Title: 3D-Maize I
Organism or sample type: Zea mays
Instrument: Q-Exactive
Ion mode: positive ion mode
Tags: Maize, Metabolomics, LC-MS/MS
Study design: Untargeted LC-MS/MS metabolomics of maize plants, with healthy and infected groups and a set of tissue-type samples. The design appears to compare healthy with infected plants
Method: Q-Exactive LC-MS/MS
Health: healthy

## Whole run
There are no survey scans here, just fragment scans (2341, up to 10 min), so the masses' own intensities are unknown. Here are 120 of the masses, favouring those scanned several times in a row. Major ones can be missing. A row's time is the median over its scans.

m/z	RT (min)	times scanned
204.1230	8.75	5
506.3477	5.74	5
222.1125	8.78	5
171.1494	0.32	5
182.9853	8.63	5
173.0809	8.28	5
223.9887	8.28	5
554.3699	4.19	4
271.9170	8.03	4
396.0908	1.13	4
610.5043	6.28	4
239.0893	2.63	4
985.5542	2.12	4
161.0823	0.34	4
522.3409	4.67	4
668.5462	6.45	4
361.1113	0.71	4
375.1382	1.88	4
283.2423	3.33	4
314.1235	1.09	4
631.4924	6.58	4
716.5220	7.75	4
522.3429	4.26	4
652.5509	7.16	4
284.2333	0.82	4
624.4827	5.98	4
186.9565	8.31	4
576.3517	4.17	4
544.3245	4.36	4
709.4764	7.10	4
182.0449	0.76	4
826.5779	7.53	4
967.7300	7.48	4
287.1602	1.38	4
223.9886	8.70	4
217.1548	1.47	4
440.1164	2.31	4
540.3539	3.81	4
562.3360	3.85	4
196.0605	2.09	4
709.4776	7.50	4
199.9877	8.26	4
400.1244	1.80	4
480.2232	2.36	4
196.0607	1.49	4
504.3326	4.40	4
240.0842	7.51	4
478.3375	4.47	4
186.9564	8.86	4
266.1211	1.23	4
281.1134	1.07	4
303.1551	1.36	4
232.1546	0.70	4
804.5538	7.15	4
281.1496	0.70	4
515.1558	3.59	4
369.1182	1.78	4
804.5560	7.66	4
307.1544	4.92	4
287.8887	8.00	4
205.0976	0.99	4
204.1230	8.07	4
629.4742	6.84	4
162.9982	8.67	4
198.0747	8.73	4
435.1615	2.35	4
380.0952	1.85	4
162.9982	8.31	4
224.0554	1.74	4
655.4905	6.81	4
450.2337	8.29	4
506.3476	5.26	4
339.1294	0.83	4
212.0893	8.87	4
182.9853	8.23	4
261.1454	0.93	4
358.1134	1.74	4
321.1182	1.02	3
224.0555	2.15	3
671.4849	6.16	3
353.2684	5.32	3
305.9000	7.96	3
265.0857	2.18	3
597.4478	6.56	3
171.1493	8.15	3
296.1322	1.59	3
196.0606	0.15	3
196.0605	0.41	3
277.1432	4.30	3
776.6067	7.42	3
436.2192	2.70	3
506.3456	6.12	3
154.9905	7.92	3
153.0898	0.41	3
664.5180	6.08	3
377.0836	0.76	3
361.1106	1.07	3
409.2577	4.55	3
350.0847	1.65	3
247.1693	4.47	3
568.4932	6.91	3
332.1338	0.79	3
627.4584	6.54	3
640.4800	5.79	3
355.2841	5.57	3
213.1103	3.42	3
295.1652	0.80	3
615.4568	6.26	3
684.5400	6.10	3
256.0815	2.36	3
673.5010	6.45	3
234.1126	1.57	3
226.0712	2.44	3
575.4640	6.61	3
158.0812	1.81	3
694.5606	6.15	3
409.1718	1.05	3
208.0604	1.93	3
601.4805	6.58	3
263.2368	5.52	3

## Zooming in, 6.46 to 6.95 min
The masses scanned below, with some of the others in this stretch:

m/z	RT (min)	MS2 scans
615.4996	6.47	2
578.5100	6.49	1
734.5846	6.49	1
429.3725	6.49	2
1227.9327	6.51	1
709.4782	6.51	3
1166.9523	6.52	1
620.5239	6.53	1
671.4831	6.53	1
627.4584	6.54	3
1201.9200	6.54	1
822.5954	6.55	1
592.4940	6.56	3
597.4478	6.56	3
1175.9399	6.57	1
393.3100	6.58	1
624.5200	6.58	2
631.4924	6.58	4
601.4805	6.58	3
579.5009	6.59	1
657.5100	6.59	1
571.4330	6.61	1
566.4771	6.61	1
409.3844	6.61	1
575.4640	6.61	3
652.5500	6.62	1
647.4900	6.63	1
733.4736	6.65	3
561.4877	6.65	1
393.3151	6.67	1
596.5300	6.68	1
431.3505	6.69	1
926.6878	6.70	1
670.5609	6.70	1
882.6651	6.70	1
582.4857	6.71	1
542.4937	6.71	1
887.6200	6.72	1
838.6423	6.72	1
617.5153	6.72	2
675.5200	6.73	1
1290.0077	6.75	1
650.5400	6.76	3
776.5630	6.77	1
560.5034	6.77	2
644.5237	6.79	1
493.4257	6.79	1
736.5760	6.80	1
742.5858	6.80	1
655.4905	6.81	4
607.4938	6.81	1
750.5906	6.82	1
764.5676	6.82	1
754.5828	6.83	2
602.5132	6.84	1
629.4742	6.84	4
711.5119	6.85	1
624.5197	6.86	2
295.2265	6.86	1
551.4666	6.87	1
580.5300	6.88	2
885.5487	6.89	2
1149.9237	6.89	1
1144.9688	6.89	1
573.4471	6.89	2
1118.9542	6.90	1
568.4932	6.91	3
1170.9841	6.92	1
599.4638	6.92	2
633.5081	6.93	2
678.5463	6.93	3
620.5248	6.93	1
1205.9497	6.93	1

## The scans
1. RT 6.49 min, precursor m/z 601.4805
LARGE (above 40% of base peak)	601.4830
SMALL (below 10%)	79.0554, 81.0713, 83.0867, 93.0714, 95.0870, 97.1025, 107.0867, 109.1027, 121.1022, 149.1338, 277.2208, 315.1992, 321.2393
The ion is C36H66NaO5+. A better scan would help confirm this.

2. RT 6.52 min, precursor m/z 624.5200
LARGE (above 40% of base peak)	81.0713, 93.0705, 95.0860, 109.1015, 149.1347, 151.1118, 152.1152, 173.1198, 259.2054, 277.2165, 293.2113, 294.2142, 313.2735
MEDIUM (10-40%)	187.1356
Tentative composition C37H70NO6+.

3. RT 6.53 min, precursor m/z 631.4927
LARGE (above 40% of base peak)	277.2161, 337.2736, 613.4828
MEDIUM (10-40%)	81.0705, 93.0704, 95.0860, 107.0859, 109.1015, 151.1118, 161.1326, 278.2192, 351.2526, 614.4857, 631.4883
Tentative composition C39H67O6+.
Peak assignments: 81.0705: C6H9+; 93.0704: C7H9+; 95.0860: C7H11+; 107.0859: C8H11+; 109.1015: C8H13+; 151.1118: C10H15O+; 161.1326: C12H17+; 277.2161: C18H29O2+; 337.2736: C21H37O3+; 351.2526: C21H35O4+; 613.4828: C39H65O5+ (H2O lost); 631.4883: C39H67O6+ precursor

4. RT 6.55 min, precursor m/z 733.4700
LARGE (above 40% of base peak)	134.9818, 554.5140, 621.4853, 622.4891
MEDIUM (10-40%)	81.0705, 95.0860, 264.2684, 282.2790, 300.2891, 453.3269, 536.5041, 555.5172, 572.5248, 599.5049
Low-mass fragments fit 95.0860 C7H11+, 81.0705 C6H9+. No confident formula. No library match.

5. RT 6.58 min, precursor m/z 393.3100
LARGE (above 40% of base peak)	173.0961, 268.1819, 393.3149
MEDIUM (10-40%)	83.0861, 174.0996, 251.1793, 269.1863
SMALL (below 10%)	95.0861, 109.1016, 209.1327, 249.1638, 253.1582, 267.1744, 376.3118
Low-mass fragments fit 109.1016 C8H13+, 95.0861 C7H11+, 83.0861 C6H11+. Ranked ion formulas (unconfirmed): C23H41N2O3+ 0.08. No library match.

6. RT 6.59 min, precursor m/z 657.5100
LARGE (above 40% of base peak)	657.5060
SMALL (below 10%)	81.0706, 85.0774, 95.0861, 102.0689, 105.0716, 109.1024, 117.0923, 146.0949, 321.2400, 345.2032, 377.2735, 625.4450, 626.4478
Low-mass fragments fit 95.0861 C7H11+, 81.0706 C6H9+. No confident formula. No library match.

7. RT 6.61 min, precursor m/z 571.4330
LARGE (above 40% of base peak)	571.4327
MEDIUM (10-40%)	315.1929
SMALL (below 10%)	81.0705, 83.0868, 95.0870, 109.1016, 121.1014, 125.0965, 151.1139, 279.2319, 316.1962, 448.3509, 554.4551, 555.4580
C34H60NaO5+; most likely C34H60O5 as [M+Na]+. No structure assigned.
Peak assignments: 81.0705: C6H9+; 109.1016: C8H13+; 125.0965: C8H13O+; 279.2319: C18H31O2+; 315.1929: C18H28NaO3+; 571.4327: C34H60NaO5+ precursor

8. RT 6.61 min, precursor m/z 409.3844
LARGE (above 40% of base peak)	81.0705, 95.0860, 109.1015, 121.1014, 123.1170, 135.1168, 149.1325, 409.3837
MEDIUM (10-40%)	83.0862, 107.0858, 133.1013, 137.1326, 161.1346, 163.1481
The ion is C30H49+.
Peak assignments: 81.0705: C6H9+; 83.0862: C6H11+; 95.0860: C7H11+; 107.0858: C8H11+; 109.1015: C8H13+; 133.1013: C10H13+; 135.1168: C10H15+; 137.1326: C10H17+; 149.1325: C11H17+; 163.1481: C12H19+; 409.3837: C30H49+ precursor

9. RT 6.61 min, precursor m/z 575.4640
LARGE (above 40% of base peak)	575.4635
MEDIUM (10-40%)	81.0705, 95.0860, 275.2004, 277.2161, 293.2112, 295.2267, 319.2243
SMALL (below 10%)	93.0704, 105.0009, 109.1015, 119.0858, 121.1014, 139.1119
Tentative composition C34H64NaO5+. A better scan would help confirm this.
Peak assignments: 81.0705: C6H9+; 93.0704: C7H9+; 95.0860: C7H11+; 109.1015: C8H13+; 119.0858: C9H11+; 139.1119: C9H15O+; 275.2004: C18H27O2+; 277.2161: C18H29O2+; 293.2112: C18H29O3+; 295.2267: C18H31O3+; 319.2243: C18H32NaO3+; 575.4635: C34H64NaO5+ precursor

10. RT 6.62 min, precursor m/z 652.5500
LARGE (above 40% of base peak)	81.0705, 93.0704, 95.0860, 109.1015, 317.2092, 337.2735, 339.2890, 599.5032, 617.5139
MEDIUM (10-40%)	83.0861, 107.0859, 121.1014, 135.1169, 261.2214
Tentative composition C39H74NO6+.
Peak assignments: 81.0705: C6H9+; 83.0861: C6H11+; 93.0704: C7H9+; 95.0860: C7H11+; 107.0859: C8H11+; 109.1015: C8H13+; 135.1169: C10H15+; 261.2214: C18H29O+; 337.2735: C21H37O3+; 339.2890: C21H39O3+; 599.5032: C39H67O4+ (2 H2O + NH3 lost); 617.5139: C39H69O5+ (H2O + NH3 lost)

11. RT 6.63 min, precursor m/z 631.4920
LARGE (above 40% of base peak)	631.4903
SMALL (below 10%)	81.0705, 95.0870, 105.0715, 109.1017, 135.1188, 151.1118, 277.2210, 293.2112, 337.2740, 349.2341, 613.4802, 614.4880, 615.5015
Low-mass fragments fit 109.1017 C8H13+, 81.0705 C6H9+. No confident formula. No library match.

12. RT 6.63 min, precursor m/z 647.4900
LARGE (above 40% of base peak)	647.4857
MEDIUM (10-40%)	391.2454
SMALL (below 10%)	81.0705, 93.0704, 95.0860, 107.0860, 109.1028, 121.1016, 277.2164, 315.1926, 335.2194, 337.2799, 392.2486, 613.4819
Low-mass fragments fit 107.0860 C8H11+, 95.0860 C7H11+, 93.0704 C7H9+, 81.0705 C6H9+. No confident formula. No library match.

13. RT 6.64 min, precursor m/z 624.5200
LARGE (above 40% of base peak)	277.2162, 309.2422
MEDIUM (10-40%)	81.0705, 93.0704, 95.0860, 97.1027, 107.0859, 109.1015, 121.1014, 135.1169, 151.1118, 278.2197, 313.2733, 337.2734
Tentative composition C37H70NO6+.
Peak assignments: 81.0705: C6H9+; 93.0704: C7H9+; 95.0860: C7H11+; 107.0859: C8H11+; 109.1015: C8H13+; 135.1169: C10H15+; 151.1118: C10H15O+; 277.2162: C18H29O2+; 309.2422: C19H33O3+; 313.2733: C19H37O3+; 337.2734: C21H37O3+

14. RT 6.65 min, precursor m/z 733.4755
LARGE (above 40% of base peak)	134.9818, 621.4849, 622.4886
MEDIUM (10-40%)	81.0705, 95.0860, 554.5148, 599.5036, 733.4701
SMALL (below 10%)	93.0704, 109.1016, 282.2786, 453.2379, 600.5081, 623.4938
[M+Na]+ of C40H71O8P; a weak lead is CCCCCC=CCC=CCCCCCCCC(=O)OCC(COP(=O)(O)OC)OC(=O)CCCCCCCC=CCC=CCCCCC or something close to it. A better scan would help confirm this.
Peak assignments: 81.0705: C6H9+; 93.0704: C7H9+; 95.0860: C7H11+; 109.1016: C8H13+; 134.9818: CH5NaO4P+; 453.2379: C22H39NaO6P+

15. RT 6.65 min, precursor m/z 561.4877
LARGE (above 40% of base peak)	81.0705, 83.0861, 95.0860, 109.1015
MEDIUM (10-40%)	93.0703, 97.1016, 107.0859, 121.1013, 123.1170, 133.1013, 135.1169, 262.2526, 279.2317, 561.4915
The ion is C36H65O4+.
Peak assignments: 81.0705: C6H9+; 83.0861: C6H11+; 93.0703: C7H9+; 95.0860: C7H11+; 97.1016: C7H13+; 107.0859: C8H11+; 109.1015: C8H13+; 133.1013: C10H13+; 135.1169: C10H15+; 279.2317: C18H31O2+; 561.4915: C36H65O4+ precursor

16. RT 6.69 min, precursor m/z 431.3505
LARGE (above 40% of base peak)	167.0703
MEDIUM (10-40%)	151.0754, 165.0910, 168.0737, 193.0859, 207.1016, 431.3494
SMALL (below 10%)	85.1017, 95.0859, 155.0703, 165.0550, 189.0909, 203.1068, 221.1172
The ion is C28H47O3+.
Peak assignments: 85.1017: C6H13+; 95.0859: C7H11+; 151.0754: C9H11O2+; 155.0703: C8H11O3+; 165.0550: C9H9O3+; 165.0910: C10H13O2+; 167.0703: C9H11O3+; 189.0909: C12H13O2+; 193.0859: C11H13O3+; 203.1068: C13H15O2+; 207.1016: C12H15O3+; 221.1172: C13H17O3+; 431.3494: C28H47O3+ precursor
Chance of each structure for C28H46O3 [M+H]+: CC(=CCC1=C(O)C(C)=C(C)C(=O)C1=O)CCCC(C)CCCC(C)CCCC(C)C, p=0.12; CC1=C(C)C2=C(CCC(C)(CCCC(C)CCCC(C)CCCC(C)C)O2)C(=O)C1=O, p=0.03; Cc1c(O)cc2c(c1C)OC(C)(CCCC(C)CCCC(C)CCCC(C)C)CC2=O, p=0.03; something else, p=0.82

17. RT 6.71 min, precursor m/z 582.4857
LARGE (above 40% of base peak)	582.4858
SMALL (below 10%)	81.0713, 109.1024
The ion is C36H65NNaO3+. This ion alone may not settle the call.

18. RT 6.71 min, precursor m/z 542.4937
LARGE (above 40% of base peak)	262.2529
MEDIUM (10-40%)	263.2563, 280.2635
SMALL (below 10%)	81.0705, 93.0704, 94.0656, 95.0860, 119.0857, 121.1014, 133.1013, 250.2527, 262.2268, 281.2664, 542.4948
A weak lead: Cer 36:4;O2, C36H65NO3, [M+H-H2O]+.
Peak assignments: 81.0705: C6H9+; 94.0656: C6H8N+; 95.0860: C7H11+; 250.2527: C17H32N+; 262.2529: C18H32N+; 280.2635: C18H34NO+; 542.4948: C36H64NO2+ precursor

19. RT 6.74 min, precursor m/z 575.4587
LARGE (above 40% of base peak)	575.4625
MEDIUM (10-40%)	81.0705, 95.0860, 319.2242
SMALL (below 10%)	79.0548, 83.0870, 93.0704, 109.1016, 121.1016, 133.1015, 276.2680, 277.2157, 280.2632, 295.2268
Low-mass fragments fit 133.1015 C10H13+, 109.1016 C8H13+, 95.0860 C7H11+, 93.0704 C7H9+, 81.0705 C6H9+, 79.0548 C6H7+. No confident formula. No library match.

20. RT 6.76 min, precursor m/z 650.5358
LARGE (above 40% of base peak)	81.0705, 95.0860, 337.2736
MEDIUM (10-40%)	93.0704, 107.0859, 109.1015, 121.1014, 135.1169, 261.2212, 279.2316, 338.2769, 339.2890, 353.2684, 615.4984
C39H72NO6+; most likely C39H68O6 as [M+NH4]+. No structure assigned.
Peak assignments: 81.0705: C6H9+; 93.0704: C7H9+; 95.0860: C7H11+; 107.0859: C8H11+; 109.1015: C8H13+; 135.1169: C10H15+; 261.2212: C18H29O+; 279.2316: C18H31O2+; 337.2736: C21H37O3+; 339.2890: C21H39O3+; 353.2684: C21H37O4+; 615.4984: C39H67O5+ (H2O + NH3 lost)

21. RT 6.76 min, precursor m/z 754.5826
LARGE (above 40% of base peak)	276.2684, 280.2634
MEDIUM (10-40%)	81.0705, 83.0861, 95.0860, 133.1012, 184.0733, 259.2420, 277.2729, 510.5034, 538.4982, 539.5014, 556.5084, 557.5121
Low-mass fragments fit 133.1012 C10H13+, 95.0860 C7H11+, 83.0861 C6H11+, 81.0705 C6H9+. No confident formula. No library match.

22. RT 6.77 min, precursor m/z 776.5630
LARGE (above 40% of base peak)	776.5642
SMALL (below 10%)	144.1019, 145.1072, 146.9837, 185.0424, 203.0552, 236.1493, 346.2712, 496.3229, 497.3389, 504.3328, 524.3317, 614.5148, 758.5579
Likely the lipid HexCer 37:3;O3 (C43H79NO9, [M+Na]+). This ion alone may not settle the call.
Peak assignments: 144.1019: C7H14NO2+; 185.0424: C6H10NaO5+; 203.0552: C8H11O6+; 236.1493: C10H22NO5+; 346.2712: C20H37NNaO2+; 504.3328: C27H47NNaO6+; 758.5579: C43H77NNaO8+ (H2O lost); 776.5642: C43H79NNaO9+ precursor

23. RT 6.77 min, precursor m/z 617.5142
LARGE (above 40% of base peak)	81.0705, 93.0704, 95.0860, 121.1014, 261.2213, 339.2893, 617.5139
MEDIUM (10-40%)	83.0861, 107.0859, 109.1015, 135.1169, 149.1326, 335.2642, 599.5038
Tentative composition C39H69O5+.
Peak assignments: 81.0705: C6H9+; 83.0861: C6H11+; 93.0704: C7H9+; 95.0860: C7H11+; 107.0859: C8H11+; 109.1015: C8H13+; 135.1169: C10H15+; 149.1326: C11H17+; 261.2213: C18H29O+; 339.2893: C21H39O3+; 599.5038: C39H67O4+ (H2O lost); 617.5139: C39H69O5+ precursor

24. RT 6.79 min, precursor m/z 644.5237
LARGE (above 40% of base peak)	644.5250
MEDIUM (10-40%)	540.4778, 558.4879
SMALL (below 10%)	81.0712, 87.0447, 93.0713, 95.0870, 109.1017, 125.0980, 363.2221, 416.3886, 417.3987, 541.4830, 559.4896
Low-mass fragments fit 109.1017 C8H13+, 87.0447 C4H7O2+. No confident formula. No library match.

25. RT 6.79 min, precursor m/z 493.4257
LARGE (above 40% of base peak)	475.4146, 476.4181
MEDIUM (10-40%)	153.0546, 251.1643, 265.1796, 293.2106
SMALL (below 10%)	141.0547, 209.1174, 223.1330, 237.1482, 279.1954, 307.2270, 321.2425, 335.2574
The ion is C31H57O4+.
Peak assignments: 141.0547: C7H9O3+; 153.0546: C8H9O3+; 209.1174: C12H17O3+; 223.1330: C13H19O3+; 237.1482: C14H21O3+; 251.1643: C15H23O3+; 265.1796: C16H25O3+; 279.1954: C17H27O3+; 293.2106: C18H29O3+; 307.2270: C19H31O3+; 321.2425: C20H33O3+; 475.4146: C31H55O3+ (H2O lost)

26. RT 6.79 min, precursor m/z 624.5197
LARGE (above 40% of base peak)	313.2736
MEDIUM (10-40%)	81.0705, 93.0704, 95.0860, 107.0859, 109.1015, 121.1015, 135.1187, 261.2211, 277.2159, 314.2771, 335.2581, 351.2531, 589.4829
C37H70NO6+; most likely C37H66O6 as [M+NH4]+. No structure assigned. Likely class: Glycerolipids.
Peak assignments: 81.0705: C6H9+; 93.0704: C7H9+; 95.0860: C7H11+; 107.0859: C8H11+; 109.1015: C8H13+; 261.2211: C18H29O+; 277.2159: C18H29O2+; 313.2736: C19H37O3+; 335.2581: C21H35O3+; 351.2531: C21H35O4+; 589.4829: C37H65O5+ (H2O + NH3 lost)

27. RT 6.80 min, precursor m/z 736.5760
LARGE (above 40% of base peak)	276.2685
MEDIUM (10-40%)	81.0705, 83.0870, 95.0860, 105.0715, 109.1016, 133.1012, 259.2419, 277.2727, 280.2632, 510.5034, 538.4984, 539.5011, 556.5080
C43H78NO8+; most likely C43H77NO8 as [M+H]+. No structure assigned.
Peak assignments: 81.0705: C6H9+; 95.0860: C7H11+; 109.1016: C8H13+; 133.1012: C10H13+; 259.2419: C19H31+; 276.2685: C19H34N+; 280.2632: C18H34NO+; 510.5034: C36H64N+; 538.4984: C37H64NO+

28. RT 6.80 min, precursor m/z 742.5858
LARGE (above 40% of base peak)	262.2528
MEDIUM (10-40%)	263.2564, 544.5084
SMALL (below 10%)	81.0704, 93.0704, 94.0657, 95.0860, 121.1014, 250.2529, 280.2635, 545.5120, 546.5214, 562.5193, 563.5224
Lipid HexCer 36:2;O3 (C42H79NO9, [M+H]+); chains and positions are not fixed.
Peak assignments: 81.0704: C6H9+; 93.0704: C7H9+; 94.0657: C6H8N+; 95.0860: C7H11+; 250.2529: C17H32N+; 262.2528: C18H32N+; 280.2635: C18H34NO+; 544.5084: C36H66NO2+; 562.5193: C36H68NO3+

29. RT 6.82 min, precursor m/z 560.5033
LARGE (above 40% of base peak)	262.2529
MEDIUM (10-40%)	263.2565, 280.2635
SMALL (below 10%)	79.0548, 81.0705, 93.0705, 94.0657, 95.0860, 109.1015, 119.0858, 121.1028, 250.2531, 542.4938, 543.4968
Elutes with scan 18, and the two masses fit one molecule, C36H65NO3, as [M+H-H2O]+ there and [M+H]+ here. That would make the ion C36H66NO3+.
Peak assignments: 81.0705: C6H9+; 93.0705: C7H9+; 94.0657: C6H8N+; 95.0860: C7H11+; 109.1015: C8H13+; 250.2531: C17H32N+; 262.2529: C18H32N+; 280.2635: C18H34NO+; 542.4938: C36H64NO2+ (H2O lost)

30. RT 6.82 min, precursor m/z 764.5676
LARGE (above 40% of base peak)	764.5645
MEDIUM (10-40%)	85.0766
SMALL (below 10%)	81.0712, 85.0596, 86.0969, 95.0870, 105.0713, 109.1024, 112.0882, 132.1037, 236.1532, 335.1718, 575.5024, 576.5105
Appears at about the same time as scan 28, and together they fit one molecule, C42H79NO9, as [M+H]+ there and [M+Na]+ here. The ion is then C42H79NNaO9+.

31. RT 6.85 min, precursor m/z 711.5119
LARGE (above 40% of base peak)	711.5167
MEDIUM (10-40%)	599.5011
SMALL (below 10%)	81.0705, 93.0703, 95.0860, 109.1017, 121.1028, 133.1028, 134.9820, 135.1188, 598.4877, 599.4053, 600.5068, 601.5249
Low-mass fragments fit 109.1017 C8H13+, 95.0860 C7H11+, 93.0703 C7H9+, 81.0705 C6H9+. No confident formula. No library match.

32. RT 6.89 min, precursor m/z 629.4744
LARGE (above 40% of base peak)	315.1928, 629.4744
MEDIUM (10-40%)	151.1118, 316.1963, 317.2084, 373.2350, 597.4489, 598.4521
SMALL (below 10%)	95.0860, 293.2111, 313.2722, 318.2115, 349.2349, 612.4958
Appears at about the same time as scan 26, and the two masses fit one molecule, C37H66O6, as [M+NH4]+ there and [M+Na]+ here. That would make the ion C37H66NaO6+.
Peak assignments: 151.1118: C10H15O+; 293.2111: C18H29O3+; 315.1928: C18H28NaO3+; 317.2084: C18H30NaO3+; 349.2349: C19H34NaO4+; 373.2350: C21H34NaO4+; 597.4489: C36H62NaO5+ (CH4O lost); 629.4744: C37H66NaO6+ precursor

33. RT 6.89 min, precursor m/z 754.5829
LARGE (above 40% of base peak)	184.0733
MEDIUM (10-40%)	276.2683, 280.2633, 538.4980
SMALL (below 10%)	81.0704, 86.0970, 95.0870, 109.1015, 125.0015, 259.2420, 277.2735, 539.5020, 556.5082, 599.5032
Comes out with scan 22, and the two masses fit one molecule, C43H79NO9, as [M+Na]+ there and [M+H]+ here. Without that clue: Low-mass fragments fit 86.0970 C5H12N+, 81.0704 C6H9+. No confident formula. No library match.

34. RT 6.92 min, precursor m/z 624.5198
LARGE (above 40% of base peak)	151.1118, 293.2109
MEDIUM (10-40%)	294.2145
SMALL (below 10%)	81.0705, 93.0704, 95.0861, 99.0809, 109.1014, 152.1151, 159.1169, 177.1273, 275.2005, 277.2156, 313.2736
Tentative composition C37H70NO6+.
Peak assignments: 95.0861: C7H11+; 99.0809: C6H11O+; 151.1118: C10H15O+; 177.1273: C12H17O+; 275.2005: C18H27O2+; 293.2109: C18H29O3+; 313.2736: C19H37O3+

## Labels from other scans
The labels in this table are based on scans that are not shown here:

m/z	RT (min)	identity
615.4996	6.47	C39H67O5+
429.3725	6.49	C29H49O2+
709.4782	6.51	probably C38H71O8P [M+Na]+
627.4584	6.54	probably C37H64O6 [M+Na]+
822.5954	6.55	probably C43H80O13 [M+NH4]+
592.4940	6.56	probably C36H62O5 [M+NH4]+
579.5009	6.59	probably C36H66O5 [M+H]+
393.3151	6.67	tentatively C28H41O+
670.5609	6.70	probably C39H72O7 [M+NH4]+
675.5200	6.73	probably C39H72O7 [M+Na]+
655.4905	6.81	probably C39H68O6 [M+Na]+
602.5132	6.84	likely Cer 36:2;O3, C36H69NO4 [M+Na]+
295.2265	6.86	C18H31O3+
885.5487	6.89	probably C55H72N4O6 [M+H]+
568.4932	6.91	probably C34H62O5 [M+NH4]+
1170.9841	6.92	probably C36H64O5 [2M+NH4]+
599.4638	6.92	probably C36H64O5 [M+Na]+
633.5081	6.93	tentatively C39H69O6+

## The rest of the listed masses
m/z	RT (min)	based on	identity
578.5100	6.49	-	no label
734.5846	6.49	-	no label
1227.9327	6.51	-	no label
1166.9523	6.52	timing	probably [2M+NH4]+ of the molecule that gives 592.4940 (C36H62O5)
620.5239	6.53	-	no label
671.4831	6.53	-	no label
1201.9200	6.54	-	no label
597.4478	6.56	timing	probably [M+Na]+ of the molecule that gives 592.4940 (C36H62O5)
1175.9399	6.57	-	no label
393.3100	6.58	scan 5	no label
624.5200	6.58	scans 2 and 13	tentatively C37H70NO6+
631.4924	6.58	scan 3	tentatively C39H67O6+
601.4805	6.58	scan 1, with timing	probably [M+Na]+ of the molecule that gives 579.5009 (C36H66O5)
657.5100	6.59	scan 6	no label
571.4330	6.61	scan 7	probably C34H60O5 [M+Na]+
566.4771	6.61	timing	probably [M+NH4]+ of the molecule that gives 571.4330 (C34H60O5)
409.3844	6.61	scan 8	C30H49+
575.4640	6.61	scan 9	tentatively C34H64NaO5+
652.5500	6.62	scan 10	tentatively C39H74NO6+
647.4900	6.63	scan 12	no label
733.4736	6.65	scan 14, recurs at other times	tentatively CCCCCC=CCC=CCCCCCCCC(=O)OCC(COP(=O)(O)OC)OC(=O)CCCCCCCC=CCC=CCCCCC or an isomer, C40H71O8P [M+Na]+ (perhaps background, or a peak's tail)
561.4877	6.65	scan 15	C36H65O4+
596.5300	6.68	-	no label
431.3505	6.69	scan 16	C28H47O3+
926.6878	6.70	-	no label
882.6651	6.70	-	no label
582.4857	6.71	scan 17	probably C36H65NNaO3+
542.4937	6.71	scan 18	tentatively Cer 36:4;O2, C36H65NO3 [M+H-H2O]+
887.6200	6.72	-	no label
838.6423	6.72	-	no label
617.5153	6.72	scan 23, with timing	probably [M+H-2H2O]+ of the molecule that gives 670.5609 (C39H72O7)
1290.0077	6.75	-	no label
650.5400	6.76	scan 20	probably C39H68O6 [M+NH4]+
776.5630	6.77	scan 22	likely HexCer 37:3;O3, C43H79NO9 [M+Na]+
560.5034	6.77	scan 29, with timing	probably [M+H]+ of the molecule that gives 542.4937 (tentatively Cer 36:4;O2)
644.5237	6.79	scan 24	no label
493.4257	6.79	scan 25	C31H57O4+
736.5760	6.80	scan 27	probably C43H77NO8 [M+H]+
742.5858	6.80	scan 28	HexCer 36:2;O3, C42H79NO9 [M+H]+
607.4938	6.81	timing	probably [M+H]+ of the molecule that gives 624.5197 (C37H66O6)
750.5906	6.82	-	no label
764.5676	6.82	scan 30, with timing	probably [M+Na]+ of the molecule that gives 742.5858 (HexCer 36:2;O3)
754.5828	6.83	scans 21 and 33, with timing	probably [M+H]+ of the molecule that gives 776.5630 (likely HexCer 37:3;O3)
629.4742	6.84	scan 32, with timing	probably [M+Na]+ of the molecule that gives 624.5197 (C37H66O6)
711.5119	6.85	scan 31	no label
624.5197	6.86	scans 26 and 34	probably C37H66O6 [M+NH4]+
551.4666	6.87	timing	probably [M+H]+ of the molecule that gives 568.4932 (C34H62O5)
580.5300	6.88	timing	probably [M+H]+ of the molecule that gives 602.5132 (likely Cer 36:2;O3)
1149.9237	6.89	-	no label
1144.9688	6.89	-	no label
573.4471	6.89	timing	probably [M+Na]+ of the molecule that gives 568.4932 (C34H62O5)
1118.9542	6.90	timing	probably [2M+NH4]+ of the molecule that gives 568.4932 (C34H62O5)
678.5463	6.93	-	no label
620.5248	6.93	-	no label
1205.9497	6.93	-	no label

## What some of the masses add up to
- At 6.56 min, 3 masses probably come from one molecule, C36H62O5: 592.4940 [M+NH4]+, 597.4478 [M+Na]+ and 1166.9523 [2M+NH4]+.
- At 6.59 min, 2 masses probably come from one molecule, C36H66O5: 579.5009 [M+H]+ and 601.4805 [M+Na]+.
- At 6.61 min, 2 masses probably come from one molecule, C34H60O5: 571.4330 [M+Na]+ and 566.4771 [M+NH4]+.
- At 6.70 min, 2 masses probably come from one molecule, C39H72O7: 670.5609 [M+NH4]+ and 617.5153 [M+H-2H2O]+.
- At 6.71 min, 2 masses probably come from one molecule, tentatively Cer 36:4;O2 (C36H65NO3): 542.4937 [M+H-H2O]+ and 560.5034 [M+H]+.
- At 6.77 min, 2 masses probably come from one molecule, likely HexCer 37:3;O3 (C43H79NO9): 776.5630 [M+Na]+ and 754.5828 [M+H]+.
- At 6.80 min, 2 masses probably come from one molecule, HexCer 36:2;O3 (C42H79NO9): 742.5858 [M+H]+ and 764.5676 [M+Na]+.
- At 6.84 min, 2 masses probably come from one molecule, likely Cer 36:2;O3 (C36H69NO4): 602.5132 [M+Na]+ and 580.5300 [M+H]+.
- At 6.86 min, 3 masses probably come from one molecule, C37H66O6: 624.5197 [M+NH4]+, 607.4938 [M+H]+ and 629.4742 [M+Na]+.
- At 6.91 min, 4 masses probably come from one molecule, C34H62O5: 568.4932 [M+NH4]+, 551.4666 [M+H]+, 573.4471 [M+Na]+ and 1118.9542 [2M+NH4]+.